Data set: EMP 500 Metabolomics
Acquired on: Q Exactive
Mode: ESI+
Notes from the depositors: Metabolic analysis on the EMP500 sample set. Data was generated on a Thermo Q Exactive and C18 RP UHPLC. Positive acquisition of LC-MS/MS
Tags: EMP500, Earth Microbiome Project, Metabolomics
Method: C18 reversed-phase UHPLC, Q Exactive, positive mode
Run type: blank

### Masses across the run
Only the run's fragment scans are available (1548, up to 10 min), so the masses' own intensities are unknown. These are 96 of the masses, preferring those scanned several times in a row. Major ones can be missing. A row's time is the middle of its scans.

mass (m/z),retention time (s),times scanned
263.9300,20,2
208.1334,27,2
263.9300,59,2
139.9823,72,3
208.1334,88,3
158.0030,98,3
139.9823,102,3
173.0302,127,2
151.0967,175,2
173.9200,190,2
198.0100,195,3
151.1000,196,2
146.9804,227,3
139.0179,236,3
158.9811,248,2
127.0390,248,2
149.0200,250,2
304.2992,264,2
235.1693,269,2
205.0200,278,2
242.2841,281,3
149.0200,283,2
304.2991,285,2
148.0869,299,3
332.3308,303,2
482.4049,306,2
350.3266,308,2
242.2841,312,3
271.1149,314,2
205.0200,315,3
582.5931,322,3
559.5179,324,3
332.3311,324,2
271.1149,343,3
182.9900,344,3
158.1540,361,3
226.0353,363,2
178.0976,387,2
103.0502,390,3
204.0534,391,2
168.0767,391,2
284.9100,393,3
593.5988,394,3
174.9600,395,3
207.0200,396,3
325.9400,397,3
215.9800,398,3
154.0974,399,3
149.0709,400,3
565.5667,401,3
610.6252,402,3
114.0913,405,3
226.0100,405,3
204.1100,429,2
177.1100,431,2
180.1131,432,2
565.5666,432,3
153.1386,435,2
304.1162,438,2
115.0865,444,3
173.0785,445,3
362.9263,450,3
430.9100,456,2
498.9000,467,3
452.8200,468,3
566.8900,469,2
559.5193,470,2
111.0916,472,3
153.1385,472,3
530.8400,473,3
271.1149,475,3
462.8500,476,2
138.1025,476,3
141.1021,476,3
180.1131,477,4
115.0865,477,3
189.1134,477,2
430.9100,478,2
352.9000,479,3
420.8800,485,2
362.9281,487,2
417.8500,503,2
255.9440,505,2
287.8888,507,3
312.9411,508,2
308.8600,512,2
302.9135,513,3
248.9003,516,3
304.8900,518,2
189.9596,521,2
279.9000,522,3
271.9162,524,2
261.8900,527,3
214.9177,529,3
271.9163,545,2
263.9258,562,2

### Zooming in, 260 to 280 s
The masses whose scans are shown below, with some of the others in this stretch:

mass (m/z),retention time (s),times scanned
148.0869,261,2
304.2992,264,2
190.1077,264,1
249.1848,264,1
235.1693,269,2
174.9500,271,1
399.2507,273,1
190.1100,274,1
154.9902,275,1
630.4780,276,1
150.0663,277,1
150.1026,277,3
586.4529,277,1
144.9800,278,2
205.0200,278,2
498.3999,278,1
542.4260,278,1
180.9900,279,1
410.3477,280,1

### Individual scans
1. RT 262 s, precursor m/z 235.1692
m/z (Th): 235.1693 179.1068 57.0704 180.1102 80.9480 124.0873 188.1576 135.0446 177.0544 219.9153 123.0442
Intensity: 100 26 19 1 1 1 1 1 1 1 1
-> Likely 3,5-Ditert-butyl-4-hydroxybenzaldehyde, CC(C)(C)c1cc(C=O)cc(C(C)(C)C)c1O (C15H22O2, [M+H]+). Estimated probability 0.87.
Assigned peaks:
57.0704 C4H9+ from *C(C)(C)C
179.1068 C11H15O2+ from *c1cc(C=O)cc(C(C)(C)C)c1O
235.1693 C15H23O2+ precursor
Chance of each structure for C15H22O2 [M+H]+:
3,5-Ditert-butyl-4-hydroxybenzaldehyde, CC(C)(C)c1cc(C=O)cc(C(C)(C)C)c1O: 0.87
3,5-Di-tert-butylsalicylaldehyde, CC(C)(C)c1cc(C=O)c(O)c(C(C)(C)C)c1: 0.06
not listed: 0.07

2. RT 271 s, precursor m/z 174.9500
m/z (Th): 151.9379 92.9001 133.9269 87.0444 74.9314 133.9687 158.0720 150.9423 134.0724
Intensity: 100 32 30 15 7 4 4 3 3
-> Likely inorganic or metal-containing ion. Estimated probability 0.80.

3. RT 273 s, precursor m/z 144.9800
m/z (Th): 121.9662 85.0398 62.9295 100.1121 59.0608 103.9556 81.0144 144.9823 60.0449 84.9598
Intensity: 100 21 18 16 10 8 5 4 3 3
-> No confident match or formula.

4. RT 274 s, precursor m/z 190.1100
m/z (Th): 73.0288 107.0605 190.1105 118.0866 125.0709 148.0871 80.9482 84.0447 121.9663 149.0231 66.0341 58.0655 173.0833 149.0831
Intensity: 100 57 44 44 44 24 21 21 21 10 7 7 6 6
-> Fragments with one fitting formula: 107.0605 C6H7N2+, 58.0655 C3H8N+.

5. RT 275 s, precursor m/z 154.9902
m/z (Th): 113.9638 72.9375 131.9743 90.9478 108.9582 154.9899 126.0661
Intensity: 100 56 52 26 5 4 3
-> Likely inorganic or metal-containing ion. Estimated probability 0.80.

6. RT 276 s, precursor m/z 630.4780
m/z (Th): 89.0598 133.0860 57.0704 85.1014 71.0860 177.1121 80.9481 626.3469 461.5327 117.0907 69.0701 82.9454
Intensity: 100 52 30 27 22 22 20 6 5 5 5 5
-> [M+NH4]+ of C31H64O11; a weak lead is CCCCCCCCCCCOCCOCCOCCOCCOCCOCCOCCOCCOCCOCCO or something close to it. Estimated probability 0.59. Class: Organooxygen compounds.
Assigned peaks:
57.0704 C4H9+
69.0701 C5H9+
71.0860 C5H11+
85.1014 C6H13+
89.0598 C4H9O2+
117.0907 C6H13O2+
133.0860 C6H13O3+
177.1121 C8H17O4+

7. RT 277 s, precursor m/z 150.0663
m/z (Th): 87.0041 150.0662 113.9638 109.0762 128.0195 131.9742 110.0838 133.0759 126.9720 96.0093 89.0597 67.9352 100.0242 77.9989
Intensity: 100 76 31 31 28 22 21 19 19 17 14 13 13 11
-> Fragments with one fitting formula: 89.0597 C4H9O2+.

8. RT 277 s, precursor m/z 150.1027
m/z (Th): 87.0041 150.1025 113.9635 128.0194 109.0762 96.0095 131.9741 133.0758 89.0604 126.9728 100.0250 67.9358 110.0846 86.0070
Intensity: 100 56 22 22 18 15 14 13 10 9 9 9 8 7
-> Ion formula probably C8H12N3+. A better scan would help confirm this. Some main peaks are unassigned, so the spectrum may be mixed.

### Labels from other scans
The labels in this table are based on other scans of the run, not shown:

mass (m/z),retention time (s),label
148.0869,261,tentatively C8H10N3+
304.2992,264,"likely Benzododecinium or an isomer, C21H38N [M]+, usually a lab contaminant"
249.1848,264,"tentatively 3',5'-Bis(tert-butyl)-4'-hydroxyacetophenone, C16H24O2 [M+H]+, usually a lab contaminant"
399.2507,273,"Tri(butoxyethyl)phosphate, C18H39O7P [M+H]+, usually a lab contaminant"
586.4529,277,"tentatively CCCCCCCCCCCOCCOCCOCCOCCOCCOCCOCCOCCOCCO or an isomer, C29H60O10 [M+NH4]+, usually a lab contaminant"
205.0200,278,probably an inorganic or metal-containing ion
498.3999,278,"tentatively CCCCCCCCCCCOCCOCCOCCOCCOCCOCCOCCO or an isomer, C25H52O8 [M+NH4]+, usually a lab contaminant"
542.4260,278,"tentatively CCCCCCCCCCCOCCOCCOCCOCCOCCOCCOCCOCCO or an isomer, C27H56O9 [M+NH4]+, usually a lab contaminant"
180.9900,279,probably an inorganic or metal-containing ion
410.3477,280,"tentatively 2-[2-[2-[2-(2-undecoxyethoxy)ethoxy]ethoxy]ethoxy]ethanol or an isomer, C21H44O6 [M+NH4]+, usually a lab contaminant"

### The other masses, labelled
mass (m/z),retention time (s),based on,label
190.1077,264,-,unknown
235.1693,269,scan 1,"likely 3,5-Ditert-butyl-4-hydroxybenzaldehyde, C15H22O2 [M+H]+, usually a lab contaminant"
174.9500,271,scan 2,probably an inorganic or metal-containing ion
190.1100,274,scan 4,unknown
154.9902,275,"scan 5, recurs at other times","probably an inorganic or metal-containing ion (perhaps background, or a peak's tail)"
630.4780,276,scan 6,"tentatively CCCCCCCCCCCOCCOCCOCCOCCOCCOCCOCCOCCOCCOCCO or an isomer, C31H64O11 [M+NH4]+, usually a lab contaminant"
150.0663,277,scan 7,unknown
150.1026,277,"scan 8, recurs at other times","tentatively C8H12N3+ (the spectrum may be mixed) (perhaps background, or a peak's tail)"
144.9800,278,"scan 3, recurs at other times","unknown (perhaps background, or a peak's tail)"